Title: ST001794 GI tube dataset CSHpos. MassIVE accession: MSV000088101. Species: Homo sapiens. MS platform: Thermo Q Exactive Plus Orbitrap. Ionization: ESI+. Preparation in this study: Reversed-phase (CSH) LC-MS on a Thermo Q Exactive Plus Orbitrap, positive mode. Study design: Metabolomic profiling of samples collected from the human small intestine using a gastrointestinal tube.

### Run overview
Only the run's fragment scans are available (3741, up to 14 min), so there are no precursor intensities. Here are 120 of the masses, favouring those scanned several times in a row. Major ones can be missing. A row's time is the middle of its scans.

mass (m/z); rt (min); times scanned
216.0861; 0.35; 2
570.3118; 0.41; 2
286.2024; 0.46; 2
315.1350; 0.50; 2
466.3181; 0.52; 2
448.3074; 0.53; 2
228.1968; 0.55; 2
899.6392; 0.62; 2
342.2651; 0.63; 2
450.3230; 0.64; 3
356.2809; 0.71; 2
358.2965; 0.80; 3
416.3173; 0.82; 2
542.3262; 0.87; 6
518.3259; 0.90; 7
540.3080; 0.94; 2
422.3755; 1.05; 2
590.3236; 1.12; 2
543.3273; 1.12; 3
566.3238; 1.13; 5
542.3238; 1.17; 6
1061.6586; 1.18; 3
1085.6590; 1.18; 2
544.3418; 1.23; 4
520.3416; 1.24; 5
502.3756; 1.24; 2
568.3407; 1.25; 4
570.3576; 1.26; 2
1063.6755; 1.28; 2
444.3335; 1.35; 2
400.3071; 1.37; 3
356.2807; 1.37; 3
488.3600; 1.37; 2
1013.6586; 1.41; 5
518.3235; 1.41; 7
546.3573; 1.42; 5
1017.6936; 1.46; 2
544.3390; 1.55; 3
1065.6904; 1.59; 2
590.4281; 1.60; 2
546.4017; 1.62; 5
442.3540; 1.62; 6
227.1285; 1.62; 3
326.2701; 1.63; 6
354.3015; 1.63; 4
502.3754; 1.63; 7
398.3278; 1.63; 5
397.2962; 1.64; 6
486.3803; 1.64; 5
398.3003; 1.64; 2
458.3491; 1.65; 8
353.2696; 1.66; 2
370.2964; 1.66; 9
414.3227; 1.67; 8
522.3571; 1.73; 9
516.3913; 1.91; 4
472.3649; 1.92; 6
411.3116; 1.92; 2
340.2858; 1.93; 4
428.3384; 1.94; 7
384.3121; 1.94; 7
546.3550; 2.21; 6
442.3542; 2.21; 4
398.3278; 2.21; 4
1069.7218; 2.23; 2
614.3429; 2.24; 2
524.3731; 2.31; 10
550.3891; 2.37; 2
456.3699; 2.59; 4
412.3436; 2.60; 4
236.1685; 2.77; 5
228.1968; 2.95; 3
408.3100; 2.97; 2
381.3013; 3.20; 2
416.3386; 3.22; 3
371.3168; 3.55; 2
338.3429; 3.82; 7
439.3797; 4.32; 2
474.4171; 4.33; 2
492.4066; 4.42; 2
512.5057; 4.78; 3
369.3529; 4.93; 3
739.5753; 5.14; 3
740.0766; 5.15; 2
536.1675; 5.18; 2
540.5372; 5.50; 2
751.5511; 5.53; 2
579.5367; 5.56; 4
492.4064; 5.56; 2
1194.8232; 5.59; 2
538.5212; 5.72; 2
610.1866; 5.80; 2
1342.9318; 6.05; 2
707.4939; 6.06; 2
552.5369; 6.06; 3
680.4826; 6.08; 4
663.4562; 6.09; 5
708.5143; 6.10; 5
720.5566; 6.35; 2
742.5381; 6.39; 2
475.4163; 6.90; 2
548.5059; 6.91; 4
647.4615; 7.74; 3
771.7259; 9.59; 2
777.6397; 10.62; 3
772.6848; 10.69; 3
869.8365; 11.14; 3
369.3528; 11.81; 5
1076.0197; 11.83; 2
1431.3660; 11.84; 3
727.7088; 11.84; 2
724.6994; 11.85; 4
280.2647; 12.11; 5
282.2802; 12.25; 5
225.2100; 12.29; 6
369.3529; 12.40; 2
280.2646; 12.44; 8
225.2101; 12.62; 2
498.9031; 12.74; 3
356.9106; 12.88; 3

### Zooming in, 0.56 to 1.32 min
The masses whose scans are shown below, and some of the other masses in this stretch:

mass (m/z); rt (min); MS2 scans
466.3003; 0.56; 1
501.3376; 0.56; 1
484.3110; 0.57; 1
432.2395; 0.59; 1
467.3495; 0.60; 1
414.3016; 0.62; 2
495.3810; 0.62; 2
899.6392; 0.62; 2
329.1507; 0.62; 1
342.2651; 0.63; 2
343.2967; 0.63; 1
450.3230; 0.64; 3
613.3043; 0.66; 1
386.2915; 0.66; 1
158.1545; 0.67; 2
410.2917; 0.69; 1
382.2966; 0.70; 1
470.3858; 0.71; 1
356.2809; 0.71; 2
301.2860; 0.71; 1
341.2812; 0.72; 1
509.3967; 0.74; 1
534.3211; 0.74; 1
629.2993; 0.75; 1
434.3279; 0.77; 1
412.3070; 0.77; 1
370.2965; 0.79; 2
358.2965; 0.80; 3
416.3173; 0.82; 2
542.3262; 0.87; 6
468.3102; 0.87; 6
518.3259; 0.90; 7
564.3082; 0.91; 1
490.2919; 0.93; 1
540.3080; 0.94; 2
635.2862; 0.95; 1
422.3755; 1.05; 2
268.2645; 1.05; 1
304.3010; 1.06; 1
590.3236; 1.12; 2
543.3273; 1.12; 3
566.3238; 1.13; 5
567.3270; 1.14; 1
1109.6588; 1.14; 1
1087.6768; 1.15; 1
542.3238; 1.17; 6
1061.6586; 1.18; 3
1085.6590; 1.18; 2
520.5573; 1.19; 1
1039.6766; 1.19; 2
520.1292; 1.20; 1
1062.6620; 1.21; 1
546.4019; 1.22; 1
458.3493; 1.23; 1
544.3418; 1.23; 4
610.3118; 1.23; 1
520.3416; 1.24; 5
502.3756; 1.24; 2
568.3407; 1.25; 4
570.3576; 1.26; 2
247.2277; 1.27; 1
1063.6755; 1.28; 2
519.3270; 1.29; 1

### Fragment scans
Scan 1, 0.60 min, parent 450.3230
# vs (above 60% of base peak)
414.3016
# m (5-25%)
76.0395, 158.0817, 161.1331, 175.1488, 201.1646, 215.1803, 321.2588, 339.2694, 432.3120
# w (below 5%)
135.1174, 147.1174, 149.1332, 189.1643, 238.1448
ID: C26H43NO5, seen as [M+H]+. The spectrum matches Glycoursodeoxycholic acid, CC(CCC(=O)NCC(=O)O)C1CCC2C3C(O)CC4CC(O)CCC4(C)C3CCC12C (MSI level 2). The isomer glycodeoxycholic acid (CC(CCC(=O)NCC(=O)O)C1CCC2C3CCC4CC(O)CCC4(C)C3CC(O)C12C) fits about as well. Class: Lipids and lipid-like molecules > Steroids and steroid derivatives.
Peak formulas, by exact mass:
- 432.3120 C26H42NO4+ (H2O lost)
- 414.3016 C26H40NO3+ (2 H2O lost)
- 339.2694 C24H35O+
- 321.2588 C24H33+
- 238.1448 C13H20NO3+
- 215.1803 C16H23+
- 201.1646 C15H21+
- 189.1643 C14H21+
- 175.1488 C13H19+
- 161.1331 C12H17+
- 158.0817 C7H12NO3+
- 149.1332 C11H17+
- 147.1174 C11H15+
- 135.1174 C10H15+
- 76.0395 C2H6NO2+

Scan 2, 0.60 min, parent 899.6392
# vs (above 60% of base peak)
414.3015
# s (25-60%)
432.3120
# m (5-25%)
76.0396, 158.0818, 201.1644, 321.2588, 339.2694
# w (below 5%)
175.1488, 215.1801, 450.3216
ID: Comes out with scan 1, and the two masses fit one molecule, C26H43NO5, as [M+H]+ there and [2M+H]+ here. That would make the ion C52H87N2O10+.
Peak formulas, by exact mass:
- 432.3120 C26H42NO4+
- 414.3015 C26H40NO3+
- 339.2694 C24H35O+
- 321.2588 C24H33+
- 201.1644 C15H21+
- 158.0818 C7H12NO3+
- 76.0396 C2H6NO2+

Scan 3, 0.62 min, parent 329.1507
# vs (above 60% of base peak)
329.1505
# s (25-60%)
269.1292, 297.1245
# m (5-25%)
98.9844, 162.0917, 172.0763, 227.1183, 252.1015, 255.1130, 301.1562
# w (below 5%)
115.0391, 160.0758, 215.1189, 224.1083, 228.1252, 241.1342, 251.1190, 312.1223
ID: Ion formula C18H21N2O4+; adduct and structure open. (p = 0.97).
Peak formulas, by exact mass:
- 329.1505 C18H21N2O4+ precursor
- 301.1562 C17H21N2O3+ (CO lost)
- 297.1245 C17H17N2O3+ (CH4O lost)
- 269.1292 C16H17N2O2+ (C2H4O2 lost)
- 255.1130 C15H15N2O2+ (C3H6O2 lost)
- 251.1190 C16H15N2O+ (C2H6O3 lost)
- 241.1342 C15H17N2O+ (C3H4O3 lost)
- 227.1183 C14H15N2O+ (C4H6O3 lost)
- 224.1083 C15H14NO+ (C3H7NO3 lost)
- 215.1189 C13H15N2O+ (C5H6O3 lost)
- 172.0763 C11H10NO+ (C7H11NO3 lost)
- 162.0917 C10H12NO+ (C8H9NO3 lost)
- 160.0758 C10H10NO+ (C8H11NO3 lost)
- 115.0391 C5H7O3+

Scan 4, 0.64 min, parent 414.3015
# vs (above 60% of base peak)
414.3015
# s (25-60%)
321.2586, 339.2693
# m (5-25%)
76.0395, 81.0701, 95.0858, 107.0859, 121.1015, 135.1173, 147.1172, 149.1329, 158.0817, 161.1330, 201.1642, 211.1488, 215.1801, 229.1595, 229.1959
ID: Elutes with scan 1, and together they fit one molecule, C26H43NO5, as [M+H]+ there and [M+H-2H2O]+ here. That would make the ion C26H40NO3+.
Peak formulas, by exact mass:
- 414.3015 C26H40NO3+ precursor
- 339.2693 C24H35O+ (C2H5NO2 lost)
- 321.2586 C24H33+ (C2H7NO3 lost)
- 229.1959 C17H25+ (C9H15NO3 lost)
- 229.1595 C16H21O+ (C10H19NO2 lost)
- 215.1801 C16H23+ (C10H17NO3 lost)
- 211.1488 C16H19+
- 201.1642 C15H21+
- 161.1330 C12H17+
- 158.0817 C7H12NO3+
- 149.1329 C11H17+
- 147.1172 C11H15+
- 135.1173 C10H15+
- 121.1015 C9H13+
- 107.0859 C8H11+
- 95.0858 C7H11+
- 81.0701 C6H9+
- 76.0395 C2H6NO2+

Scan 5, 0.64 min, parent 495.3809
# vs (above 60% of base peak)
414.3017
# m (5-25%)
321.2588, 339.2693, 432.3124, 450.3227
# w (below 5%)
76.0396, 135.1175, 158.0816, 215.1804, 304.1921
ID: Likely formula C28H47NO5 ([M+NH4]+, ion C28H51N2O5+). (p = 0.74). Likely class: Steroids and steroid derivatives.
Candidates for C28H47NO5 [M+NH4]+, with the chance of each:
- CCOC(=O)CNC(=O)CCC(C)C1CCC2C3CCC4CC(O)CCC4(C)C3CC(O)C12C, p=0.06
- CCOC(=O)CNC(=O)CCC(C)C1CCC2C3C(O)CC4CC(O)CCC4(C)C3CCC12C, p=0.06
- CCOC1CCC2(C)C(C1)CC(O)C1C2CCC2(C)C(C(C)CCC(=O)NCC(=O)O)CCC12 (in silico), p=0.03
- something else, p=0.85
Peak formulas, by exact mass:
- 450.3227 C26H44NO5+ (C2H7N lost)
- 432.3124 C26H42NO4+
- 414.3017 C26H40NO3+
- 215.1804 C16H23+
- 76.0396 C2H6NO2+

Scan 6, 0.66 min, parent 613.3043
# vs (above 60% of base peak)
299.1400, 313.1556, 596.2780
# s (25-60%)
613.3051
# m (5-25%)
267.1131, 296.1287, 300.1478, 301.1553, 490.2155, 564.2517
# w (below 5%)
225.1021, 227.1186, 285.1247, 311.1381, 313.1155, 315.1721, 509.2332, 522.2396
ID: Likely formula C35H40N4O6 ([M+H]+, ion C35H41N4O6+). (p = 0.96). Likely class: Tetrapyrroles and derivatives.
Candidates for C35H40N4O6 [M+H]+, with the chance of each:
- C=CC1=C(C)C(=Cc2[nH]c(CC3N=C(C=C4NC(=O)C(C)=C4C=C)C(C)=C3CCC(=O)OC)c(CCC(=O)OC)c2C)NC1=O (in silico), p=0.13
- something else, p=0.87
Peak formulas, by exact mass:
- 613.3051 C35H41N4O6+ precursor
- 596.2780 C35H38N3O6+ (NH3 lost)
- 564.2517 C34H34N3O5+
- 509.2332 C33H33O5+ (C2H8N4O lost)
- 490.2155 C33H30O4+•
- 313.1556 C18H21N2O3+
- 301.1553 C17H21N2O3+
- 299.1400 C17H19N2O3+
- 296.1287 C18H18NO3+
- 267.1131 C16H15N2O2+
- 225.1021 C14H13N2O+

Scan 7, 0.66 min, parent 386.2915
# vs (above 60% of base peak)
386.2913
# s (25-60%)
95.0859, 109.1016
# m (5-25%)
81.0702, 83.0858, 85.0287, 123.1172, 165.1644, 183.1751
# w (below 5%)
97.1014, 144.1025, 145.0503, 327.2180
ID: Likely formula C21H39NO5 ([M+H]+, ion C21H40NO5+). (p = 0.84).
Peak formulas, by exact mass:
- 386.2913 C21H40NO5+ precursor
- 327.2180 C18H31O5+ (C3H9N lost)
- 183.1751 C12H23O+
- 165.1644 C12H21+
- 145.0503 C6H9O4+
- 144.1025 C7H14NO2+
- 123.1172 C9H15+
- 109.1016 C8H13+
- 97.1014 C7H13+
- 95.0859 C7H11+
- 85.0287 C4H5O2+
- 83.0858 C6H11+
- 81.0702 C6H9+

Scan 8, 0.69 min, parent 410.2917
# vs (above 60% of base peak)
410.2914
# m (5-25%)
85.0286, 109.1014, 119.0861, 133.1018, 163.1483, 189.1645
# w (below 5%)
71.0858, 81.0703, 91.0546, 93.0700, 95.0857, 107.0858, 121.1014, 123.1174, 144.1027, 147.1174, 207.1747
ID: Ion formula C23H40NO5+; adduct and structure open. (p = 0.98).
Peak formulas, by exact mass:
- 410.2914 C23H40NO5+ precursor
- 207.1747 C14H23O+
- 189.1645 C14H21+
- 163.1483 C12H19+
- 147.1174 C11H15+
- 144.1027 C7H14NO2+
- 133.1018 C10H13+
- 123.1174 C9H15+
- 121.1014 C9H13+
- 119.0861 C9H11+
- 109.1014 C8H13+
- 107.0858 C8H11+
- 95.0857 C7H11+
- 93.0700 C7H9+
- 91.0546 C7H7+
- 85.0286 C4H5O2+
- 81.0703 C6H9+
- 71.0858 C5H11+

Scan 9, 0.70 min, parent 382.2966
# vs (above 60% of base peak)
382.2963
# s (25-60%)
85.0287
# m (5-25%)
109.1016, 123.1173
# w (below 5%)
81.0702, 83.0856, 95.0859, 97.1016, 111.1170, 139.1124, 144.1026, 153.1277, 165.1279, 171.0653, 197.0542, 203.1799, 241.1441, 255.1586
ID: Lipid: CAR 15:2 (C22H39NO4, [M+H]+).
Peak formulas, by exact mass:
- 382.2963 C22H40NO4+ precursor
- 241.1441 C13H21O4+ (C9H19N lost)
- 203.1799 C15H23+ (C7H17NO4 lost)
- 153.1277 C10H17O+
- 144.1026 C7H14NO2+
- 139.1124 C9H15O+
- 123.1173 C9H15+
- 111.1170 C8H15+
- 109.1016 C8H13+
- 97.1016 C7H13+
- 95.0859 C7H11+
- 85.0287 C4H5O2+
- 83.0856 C6H11+
- 81.0702 C6H9+

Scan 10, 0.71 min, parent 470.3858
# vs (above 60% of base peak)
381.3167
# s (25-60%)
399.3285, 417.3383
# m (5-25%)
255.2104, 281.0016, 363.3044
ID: Likely formula C27H48O5 ([M+NH4]+, ion C27H52NO5+). (p = 0.98). Likely class: Steroids and steroid derivatives.
Candidates for C27H48O5 [M+NH4]+, with the chance of each:
- 5b-Cholestane-3a,7a,12a,23R,25-pentol, CC(CC(O)CC(C)(C)O)C1CCC2C3C(O)CC4CC(O)CCC4(C)C3CC(O)C12C, p=0.12
- 5beta-Bufol, CC(CCCC(C)(O)CO)C1CCC2C3C(O)CC4CC(O)CCC4(C)C3CC(O)C12C, p=0.11
- 5b-Cholestane-3a,7a,12a,24,25-pentol, CC(CCC(O)C(C)(C)O)C1CCC2C3C(O)CC4CC(O)CCC4(C)C3CC(O)C12C, p=0.06
- something else, p=0.71
Peak formulas, by exact mass:
- 417.3383 C27H45O3+ (2 H2O + NH3 lost)
- 381.3167 C27H41O+

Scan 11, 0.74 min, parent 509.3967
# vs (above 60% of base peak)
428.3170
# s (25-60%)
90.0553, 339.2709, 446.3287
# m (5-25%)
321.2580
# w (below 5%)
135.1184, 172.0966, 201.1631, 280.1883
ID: By mass alone: 90.0553 C3H8NO2+. Ranked ion formulas (unconfirmed): C29H53N2O5+ 0.41.

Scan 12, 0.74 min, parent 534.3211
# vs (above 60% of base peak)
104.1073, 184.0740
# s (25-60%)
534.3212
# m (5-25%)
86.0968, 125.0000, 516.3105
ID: Probably PC 18:2, C26H48NO8P, as [M+H]+. (p = 0.88).
Peak formulas, by exact mass:
- 534.3212 C26H49NO8P+ precursor
- 516.3105 C26H47NO7P+ (H2O lost)
- 184.0740 C5H15NO4P+
- 125.0000 C2H6O4P+
- 104.1073 C5H14NO+
- 86.0968 C5H12N+

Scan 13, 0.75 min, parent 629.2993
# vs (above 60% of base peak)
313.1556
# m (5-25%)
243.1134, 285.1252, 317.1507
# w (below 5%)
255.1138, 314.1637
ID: Best ion formula, uncertain: C35H41N4O7+. (p = 0.69). Likely class: Tetrapyrroles and derivatives.
Peak formulas, by exact mass:
- 317.1507 C17H21N2O4+
- 313.1556 C18H21N2O3+
- 285.1252 C16H17N2O3+
- 243.1134 C14H15N2O2+

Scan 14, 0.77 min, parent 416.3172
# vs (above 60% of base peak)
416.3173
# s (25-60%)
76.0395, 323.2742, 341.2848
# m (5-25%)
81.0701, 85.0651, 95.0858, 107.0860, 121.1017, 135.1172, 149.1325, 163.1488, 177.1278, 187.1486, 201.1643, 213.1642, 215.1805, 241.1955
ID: Ion formula C26H42NO3+; adduct and structure open. (p = 1.00). Likely class: Steroids and steroid derivatives.
Peak formulas, by exact mass:
- 416.3173 C26H42NO3+ precursor
- 341.2848 C24H37O+ (C2H5NO2 lost)
- 323.2742 C24H35+ (C2H7NO3 lost)
- 241.1955 C18H25+ (C8H17NO3 lost)
- 215.1805 C16H23+
- 213.1642 C16H21+
- 201.1643 C15H21+
- 187.1486 C14H19+
- 177.1278 C12H17O+
- 163.1488 C12H19+
- 149.1325 C11H17+
- 135.1172 C10H15+
- 121.1017 C9H13+
- 107.0860 C8H11+
- 95.0858 C7H11+
- 85.0651 C5H9O+
- 81.0701 C6H9+
- 76.0395 C2H6NO2+

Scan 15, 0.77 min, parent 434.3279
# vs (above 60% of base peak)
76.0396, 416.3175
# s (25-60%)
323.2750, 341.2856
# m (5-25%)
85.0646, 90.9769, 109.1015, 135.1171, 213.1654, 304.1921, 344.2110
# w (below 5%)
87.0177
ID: Ion formula C26H44NO4+; adduct and structure open. (p = 1.00). Likely class: Steroids and steroid derivatives.
Peak formulas, by exact mass:
- 416.3175 C26H42NO3+ (H2O lost)
- 341.2856 C24H37O+ (C2H7NO3 lost)
- 323.2750 C24H35+
- 304.1921 C18H26NO3+ (C8H18O lost)
- 213.1654 C16H21+
- 135.1171 C10H15+
- 109.1015 C8H13+
- 85.0646 C5H9O+
- 76.0396 C2H6NO2+

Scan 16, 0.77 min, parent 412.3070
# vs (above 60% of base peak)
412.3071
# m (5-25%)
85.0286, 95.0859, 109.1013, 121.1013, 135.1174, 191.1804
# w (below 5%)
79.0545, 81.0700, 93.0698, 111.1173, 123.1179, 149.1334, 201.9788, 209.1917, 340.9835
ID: Ion formula C23H42NO5+; adduct and structure open. (p = 1.00).
Peak formulas, by exact mass:
- 412.3071 C23H42NO5+ precursor
- 191.1804 C14H23+
- 149.1334 C11H17+
- 135.1174 C10H15+
- 123.1179 C9H15+
- 121.1013 C9H13+
- 111.1173 C8H15+
- 109.1013 C8H13+
- 95.0859 C7H11+
- 93.0698 C7H9+
- 85.0286 C4H5O2+
- 81.0700 C6H9+
- 79.0545 C6H7+

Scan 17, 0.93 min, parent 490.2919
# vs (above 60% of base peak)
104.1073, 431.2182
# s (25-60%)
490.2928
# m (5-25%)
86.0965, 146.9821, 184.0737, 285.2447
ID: Lipid LPC 14:0 (C22H46NO7P, [M+Na]+), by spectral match. Belongs to lysophosphatidylcholine.
Peak formulas, by exact mass:
- 490.2928 C22H46NNaO7P+ precursor
- 431.2182 C19H37NaO7P+ (C3H9N lost)
- 146.9821 C2H5NaO4P+
- 104.1073 C5H14NO+
- 86.0965 C5H12N+

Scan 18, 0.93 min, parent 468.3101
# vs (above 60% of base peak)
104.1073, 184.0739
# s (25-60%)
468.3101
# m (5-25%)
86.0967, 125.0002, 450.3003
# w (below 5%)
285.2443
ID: Comes out with scan 17, and together they fit one molecule, C22H46NO7P, as [M+Na]+ there and [M+H]+ here. Fragments are those of a lysophosphatidylcholine. Mass fits LPC 14:0, C22H46NO7P, as [M+H]+.
Peak formulas, by exact mass:
- 468.3101 C22H47NO7P+ precursor
- 450.3003 C22H45NO6P+ (H2O lost)
- 184.0739 C5H15NO4P+
- 125.0002 C2H6O4P+
- 104.1073 C5H14NO+
- 86.0967 C5H12N+

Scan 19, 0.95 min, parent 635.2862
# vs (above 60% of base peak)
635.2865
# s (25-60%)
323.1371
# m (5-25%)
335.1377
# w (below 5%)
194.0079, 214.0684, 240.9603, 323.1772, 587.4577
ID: Likely formula C35H40N4O6 ([M+Na]+, ion C35H40N4NaO6+). (p = 0.95). Likely class: Tetrapyrroles and derivatives.
Candidates for C35H40N4O6 [M+Na]+, with the chance of each:
- C=CC1=C(C)C(=Cc2[nH]c(Cc3[nH]c(C=C4NC(=O)C(C)=C4C=C)c(C)c3CCC(=O)OC)c(CCC(=O)OC)c2C)NC1=O, p=0.19
- C=CC1=C(C)C(=O)NC1=Cc1[nH]c(Cc2[nH]c(C=C3NC(=O)C(C)=C3C=C)c(C)c2CCC(=O)OC)c(CCC(=O)OC)c1C, p=0.10
- C=CC1=C(C)C(=O)NC1=Cc1[nH]c(Cc2[nH]c(C=C3NC(=O)C(C)=C3C=C)c(C)c2CC(C)C(=O)O)c(CC(C)C(=O)O)c1C, p=0.08
- C=CC1=C(C)C(=Cc2[nH]c(Cc3[nH]c(C=C4NC(=O)C(C=C)=C4C)c(C)c3C(C)CC(=O)O)c(C(C)CC(=O)O)c2C)NC1=O, p=0.06
- C=CC1=C(C)C(=C(C)c2[nH]c(C(C)c3[nH]c(C=C4NC(=O)C(C)=C4C=C)c(C)c3CCC(=O)O)c(CCC(=O)O)c2C)NC1=O, p=0.04
- something else, p=0.53
Peak formulas, by exact mass:
- 635.2865 C35H40N4NaO6+ precursor
- 335.1377 C18H20N2NaO3+
- 323.1371 C17H20N2NaO3+

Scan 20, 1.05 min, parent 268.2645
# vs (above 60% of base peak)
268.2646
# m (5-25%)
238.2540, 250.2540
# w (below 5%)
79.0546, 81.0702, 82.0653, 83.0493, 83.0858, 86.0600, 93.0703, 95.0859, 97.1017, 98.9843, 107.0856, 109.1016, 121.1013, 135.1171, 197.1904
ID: Ion formula C17H34NO+; adduct and structure open. (p = 1.00).
Peak formulas, by exact mass:
- 268.2646 C17H34NO+ precursor
- 250.2540 C17H32N+ (H2O lost)
- 238.2540 C16H32N+ (CH2O lost)
- 197.1904 C13H25O+ (C4H9N lost)
- 135.1171 C10H15+
- 121.1013 C9H13+
- 109.1016 C8H13+ (C9H21NO lost)
- 107.0856 C8H11+
- 97.1017 C7H13+ (C10H21NO lost)
- 95.0859 C7H11+ (C10H23NO lost)
- 93.0703 C7H9+
- 86.0600 C4H8NO+ (C13H26 lost)
- 83.0858 C6H11+ (C11H23NO lost)
- 83.0493 C5H7O+ (C12H27N lost)
- 82.0653 C5H8N+ (C12H26O lost)
- 81.0702 C6H9+ (C11H25NO lost)
- 79.0546 C6H7+

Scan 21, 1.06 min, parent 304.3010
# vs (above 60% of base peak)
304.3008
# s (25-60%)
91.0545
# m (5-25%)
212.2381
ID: Likely formula C21H38N ([M]+, ion C21H38N+). (p = 0.84). Likely class: Benzene and substituted derivatives.
Peak formulas, by exact mass:
- 304.3008 C21H38N+ precursor
- 212.2381 C14H30N+ (C7H8 lost)
- 91.0545 C7H7+

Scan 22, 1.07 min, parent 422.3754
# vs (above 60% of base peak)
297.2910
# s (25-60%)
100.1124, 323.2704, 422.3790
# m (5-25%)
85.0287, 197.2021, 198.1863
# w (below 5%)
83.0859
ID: Likely formula C25H47N3O2 ([M+H]+, ion C25H48N3O2+). (p = 0.98).
Candidates for C25H47N3O2 [M+H]+, with the chance of each:
- O=C(CCCCCCCCCCCNC(=O)NC1CCCCC1)NC1CCCCC1 (in silico), p=0.23
- something else, p=0.77
Peak formulas, by exact mass:
- 422.3790 C25H48N3O2+ precursor
- 323.2704 C19H35N2O2+ (C6H13N lost)
- 297.2910 C18H37N2O+ (C7H11NO lost)
- 198.1863 C12H24NO+
- 197.2021 C12H25N2+
- 100.1124 C6H14N+
- 85.0287 C4H5O2+
- 83.0859 C6H11+

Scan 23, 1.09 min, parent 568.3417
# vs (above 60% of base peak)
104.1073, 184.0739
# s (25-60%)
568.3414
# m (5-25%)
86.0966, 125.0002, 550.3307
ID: LPC 22:6, C30H50NO7P, [M+H]+; lysophosphatidylcholine by its class-specific fragments.
Peak formulas, by exact mass:
- 568.3414 C30H51NO7P+ precursor
- 550.3307 C30H49NO6P+ (H2O lost)
- 184.0739 C5H15NO4P+
- 125.0002 C2H6O4P+
- 104.1073 C5H14NO+
- 86.0966 C5H12N+

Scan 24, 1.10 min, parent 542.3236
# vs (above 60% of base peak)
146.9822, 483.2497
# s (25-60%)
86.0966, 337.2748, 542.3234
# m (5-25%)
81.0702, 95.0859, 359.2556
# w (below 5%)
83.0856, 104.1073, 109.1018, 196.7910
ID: Likely formula C26H50NO7P ([M+Na]+, ion C26H50NNaO7P+). (p = 0.98). Likely class: Glycerophospholipids.
Peak formulas, by exact mass:
- 542.3234 C26H50NNaO7P+ precursor
- 483.2497 C23H41NaO7P+ (C3H9N lost)
- 337.2748 C21H37O3+
- 146.9822 C2H5NaO4P+
- 95.0859 C7H11+
- 86.0966 C5H12N+
- 81.0702 C6H9+

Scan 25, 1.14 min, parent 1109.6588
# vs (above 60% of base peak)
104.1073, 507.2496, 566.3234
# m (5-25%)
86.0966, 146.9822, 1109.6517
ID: Best ion formula, uncertain: C56H100N2NaO14P2+. (p = 0.88). Likely class: Glycerophospholipids.
Peak formulas, by exact mass:
- 1109.6517 C56H100N2NaO14P2+ precursor
- 146.9822 C2H5NaO4P+
- 104.1073 C5H14NO+
- 86.0966 C5H12N+

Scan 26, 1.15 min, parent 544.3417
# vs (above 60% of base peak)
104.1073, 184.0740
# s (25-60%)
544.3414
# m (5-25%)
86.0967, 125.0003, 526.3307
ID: lysophosphatidylcholine; LPC 20:4; C28H50NO7P; [M+H]+.
Peak formulas, by exact mass:
- 544.3414 C28H51NO7P+ precursor
- 526.3307 C28H49NO6P+ (H2O lost)
- 184.0740 C5H15NO4P+
- 125.0003 C2H6O4P+
- 104.1073 C5H14NO+
- 86.0967 C5H12N+

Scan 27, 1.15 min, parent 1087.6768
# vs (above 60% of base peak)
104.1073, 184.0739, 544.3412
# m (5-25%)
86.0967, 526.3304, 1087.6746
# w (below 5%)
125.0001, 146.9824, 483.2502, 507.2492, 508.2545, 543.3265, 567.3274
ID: Comes out with scan 26, and together they fit one molecule, C28H50NO7P, as [M+H]+ there and [2M+H]+ here. That would make the ion C56H101N2O14P2+.
Peak formulas, by exact mass:
- 1087.6746 C56H101N2O14P2+ precursor
- 184.0739 C5H15NO4P+
- 125.0001 C2H6O4P+
- 104.1073 C5H14NO+
- 86.0967 C5H12N+

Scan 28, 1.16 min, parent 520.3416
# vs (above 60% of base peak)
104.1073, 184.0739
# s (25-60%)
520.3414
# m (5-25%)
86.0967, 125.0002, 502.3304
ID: Appears at about the same time as scan 24, and together they fit one molecule, C26H50NO7P, as [M+Na]+ there and [M+H]+ here. Lipid: LPC 18:2 (C26H50NO7P, [M+H]+).
Peak formulas, by exact mass:
- 520.3414 C26H51NO7P+ precursor
- 502.3304 C26H49NO6P+ (H2O lost)
- 184.0739 C5H15NO4P+
- 125.0002 C2H6O4P+
- 104.1073 C5H14NO+
- 86.0967 C5H12N+

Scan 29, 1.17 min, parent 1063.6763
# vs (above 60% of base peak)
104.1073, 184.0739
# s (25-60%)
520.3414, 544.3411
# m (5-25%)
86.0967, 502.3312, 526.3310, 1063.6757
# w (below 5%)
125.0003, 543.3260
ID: By mass alone: 104.1073 C5H14NO+, 86.0967 C5H12N+.

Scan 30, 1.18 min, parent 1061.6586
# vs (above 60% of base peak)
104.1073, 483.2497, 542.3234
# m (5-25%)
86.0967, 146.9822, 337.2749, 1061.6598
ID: Elutes with scan 28, and together they fit one molecule, C26H50NO7P, as [M+H]+ there and [2M+Na]+ here. That would make the ion C52H100N2NaO14P2+.
Peak formulas, by exact mass:
- 1061.6598 C52H100N2NaO14P2+ precursor
- 146.9822 C2H5NaO4P+
- 104.1073 C5H14NO+
- 86.0967 C5H12N+

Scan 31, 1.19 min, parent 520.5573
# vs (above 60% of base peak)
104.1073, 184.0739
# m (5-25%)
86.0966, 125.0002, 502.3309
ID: By mass alone: 104.1073 C5H14NO+, 86.0966 C5H12N+.

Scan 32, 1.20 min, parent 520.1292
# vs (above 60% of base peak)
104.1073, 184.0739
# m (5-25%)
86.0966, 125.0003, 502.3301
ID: Ranked ion formulas (unconfirmed): C18H27NNaO15+ 0.63; C13H31NO18P+ 0.09. Top candidate: [M+Na]+ of C18H27NO15. Under C18H27NNaO15+: assigned ions: 104.1073 C5H14NO+, 86.0966 C5H12N+.

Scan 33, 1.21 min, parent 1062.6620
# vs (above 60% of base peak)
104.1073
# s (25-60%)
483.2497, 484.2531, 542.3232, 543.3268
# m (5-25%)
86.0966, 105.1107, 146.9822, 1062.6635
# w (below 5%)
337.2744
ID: Best ion formula, uncertain: C52H100N2NaO14P2+. The selected precursor is its M+1 isotope peak. (p = 0.89)

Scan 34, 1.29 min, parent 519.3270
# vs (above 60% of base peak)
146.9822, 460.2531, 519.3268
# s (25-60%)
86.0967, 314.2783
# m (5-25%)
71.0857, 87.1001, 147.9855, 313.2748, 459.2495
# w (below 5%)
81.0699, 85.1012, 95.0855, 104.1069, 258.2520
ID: A weak lead: LPC 16:0, C24H50NO7P, [M+Na]+. The selected precursor is its M+1 isotope peak. (p = 0.68)

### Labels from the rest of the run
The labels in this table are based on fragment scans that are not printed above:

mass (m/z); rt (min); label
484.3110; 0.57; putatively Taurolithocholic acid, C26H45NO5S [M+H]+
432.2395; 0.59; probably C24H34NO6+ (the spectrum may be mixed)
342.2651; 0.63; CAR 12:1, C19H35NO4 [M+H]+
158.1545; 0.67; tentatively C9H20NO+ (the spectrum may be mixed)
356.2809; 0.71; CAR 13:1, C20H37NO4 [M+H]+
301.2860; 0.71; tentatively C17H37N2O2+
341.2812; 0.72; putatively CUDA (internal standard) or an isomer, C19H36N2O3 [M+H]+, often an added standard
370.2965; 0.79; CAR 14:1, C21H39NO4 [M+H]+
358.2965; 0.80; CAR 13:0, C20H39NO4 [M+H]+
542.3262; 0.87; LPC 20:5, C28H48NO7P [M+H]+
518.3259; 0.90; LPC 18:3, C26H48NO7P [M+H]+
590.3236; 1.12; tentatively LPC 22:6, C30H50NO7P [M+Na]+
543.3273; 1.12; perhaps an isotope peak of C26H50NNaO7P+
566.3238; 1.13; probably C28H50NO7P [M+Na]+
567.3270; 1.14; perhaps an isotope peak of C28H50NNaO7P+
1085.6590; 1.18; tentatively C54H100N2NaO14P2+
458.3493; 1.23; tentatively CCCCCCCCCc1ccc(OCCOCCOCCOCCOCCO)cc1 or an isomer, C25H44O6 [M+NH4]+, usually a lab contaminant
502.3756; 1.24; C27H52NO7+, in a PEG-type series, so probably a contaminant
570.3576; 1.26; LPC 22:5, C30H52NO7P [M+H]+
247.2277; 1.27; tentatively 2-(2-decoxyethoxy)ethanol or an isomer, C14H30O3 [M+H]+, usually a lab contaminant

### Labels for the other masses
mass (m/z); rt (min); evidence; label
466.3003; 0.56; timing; probably [M+H-H2O]+ of the molecule that gives 484.3110 (putatively Taurolithocholic acid)
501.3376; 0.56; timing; probably [M+NH4]+ of the molecule that gives 484.3110 (putatively Taurolithocholic acid)
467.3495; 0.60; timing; probably [M+NH4]+ of the molecule that gives 450.3230 (putatively Glycoursodeoxycholic acid or an isomer)
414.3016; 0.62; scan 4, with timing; probably [M+H-2H2O]+ of the molecule that gives 450.3230 (putatively Glycoursodeoxycholic acid or an isomer)
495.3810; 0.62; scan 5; probably C28H47NO5 [M+NH4]+
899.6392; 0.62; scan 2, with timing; probably [2M+H]+ of the molecule that gives 450.3230 (putatively Glycoursodeoxycholic acid or an isomer)
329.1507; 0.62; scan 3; C18H21N2O4+
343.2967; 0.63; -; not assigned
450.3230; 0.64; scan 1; putatively Glycoursodeoxycholic acid or an isomer, C26H43NO5 [M+H]+
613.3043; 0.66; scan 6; probably C35H40N4O6 [M+H]+
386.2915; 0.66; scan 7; probably C21H39NO5 [M+H]+
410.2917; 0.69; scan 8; C23H40NO5+
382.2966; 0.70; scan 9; CAR 15:2, C22H39NO4 [M+H]+
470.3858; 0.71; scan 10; probably C27H48O5 [M+NH4]+
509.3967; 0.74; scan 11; not assigned
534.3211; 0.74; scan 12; likely PC 18:2, C26H48NO8P [M+H]+
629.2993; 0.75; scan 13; tentatively C35H41N4O7+
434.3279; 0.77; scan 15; C26H44NO4+
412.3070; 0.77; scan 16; C23H42NO5+
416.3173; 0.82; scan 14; C26H42NO3+
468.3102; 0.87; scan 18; LPC 14:0, C22H46NO7P [M+H]+
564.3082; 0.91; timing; probably [M+Na]+ of the molecule that gives 542.3262 (LPC 20:5)
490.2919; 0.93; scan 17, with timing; probably [M+Na]+ of the molecule that gives 468.3102 (LPC 14:0)
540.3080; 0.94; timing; probably [M+Na]+ of the molecule that gives 518.3259 (LPC 18:3)
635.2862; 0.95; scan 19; probably C35H40N4O6 [M+Na]+
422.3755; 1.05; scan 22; probably C25H47N3O2 [M+H]+
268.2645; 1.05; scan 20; C17H34NO+
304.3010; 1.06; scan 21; probably C21H38N [M]+
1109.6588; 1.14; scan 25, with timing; probably [2M+Na]+ of the molecule that gives 566.3238 (C28H50NO7P)
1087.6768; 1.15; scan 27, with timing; probably [2M+H]+ of the molecule that gives 544.3418 (LPC 20:4)
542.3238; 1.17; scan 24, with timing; probably [M+Na]+ of the molecule that gives 520.3416 (LPC 18:2)
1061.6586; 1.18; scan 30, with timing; probably [2M+Na]+ of the molecule that gives 520.3416 (LPC 18:2)
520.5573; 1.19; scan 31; not assigned
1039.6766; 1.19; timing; probably [2M+H]+ of the molecule that gives 520.3416 (LPC 18:2)
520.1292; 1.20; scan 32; not assigned
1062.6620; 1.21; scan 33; perhaps an isotope peak of C52H100N2NaO14P2+
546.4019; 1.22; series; probably an ethoxylated polymer, in a series 44.026 Da apart in neutral mass
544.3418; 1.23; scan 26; LPC 20:4, C28H50NO7P [M+H]+
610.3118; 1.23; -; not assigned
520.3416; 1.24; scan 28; LPC 18:2, C26H50NO7P [M+H]+
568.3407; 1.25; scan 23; LPC 22:6, C30H50NO7P [M+H]+
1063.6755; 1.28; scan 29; not assigned
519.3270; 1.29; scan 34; perhaps an isotope peak of C24H50NNaO7P+

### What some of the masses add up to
- At 0.57 min, 3 masses probably come from one molecule, putatively Taurolithocholic acid (C26H45NO5S): 484.3110 [M+H]+, 501.3376 [M+NH4]+ and 466.3003 [M+H-H2O]+.
- At 0.64 min, 4 masses probably come from one molecule, putatively Glycoursodeoxycholic acid or an isomer (C26H43NO5): 450.3230 [M+H]+, 467.3495 [M+NH4]+, 414.3016 [M+H-2H2O]+ and 899.6392 [2M+H]+.
- At 0.87 min, 2 masses probably come from one molecule, LPC 20:5 (C28H48NO7P): 542.3262 [M+H]+ and 564.3082 [M+Na]+.
- At 0.87 min, 2 masses probably come from one molecule, LPC 14:0 (C22H46NO7P): 468.3102 [M+H]+ and 490.2919 [M+Na]+.
- At 0.90 min, 2 masses probably come from one molecule, LPC 18:3 (C26H48NO7P): 518.3259 [M+H]+ and 540.3080 [M+Na]+.
- At 1.13 min, 2 masses probably come from one molecule, C28H50NO7P: 566.3238 [M+Na]+ and 1109.6588 [2M+Na]+.
- At 1.23 min, 2 masses probably come from one molecule, LPC 20:4 (C28H50NO7P): 544.3418 [M+H]+ and 1087.6768 [2M+H]+.
- At 1.24 min, 4 masses probably come from one molecule, LPC 18:2 (C26H50NO7P): 520.3416 [M+H]+, 542.3238 [M+Na]+, 1039.6766 [2M+H]+ and 1061.6586 [2M+Na]+.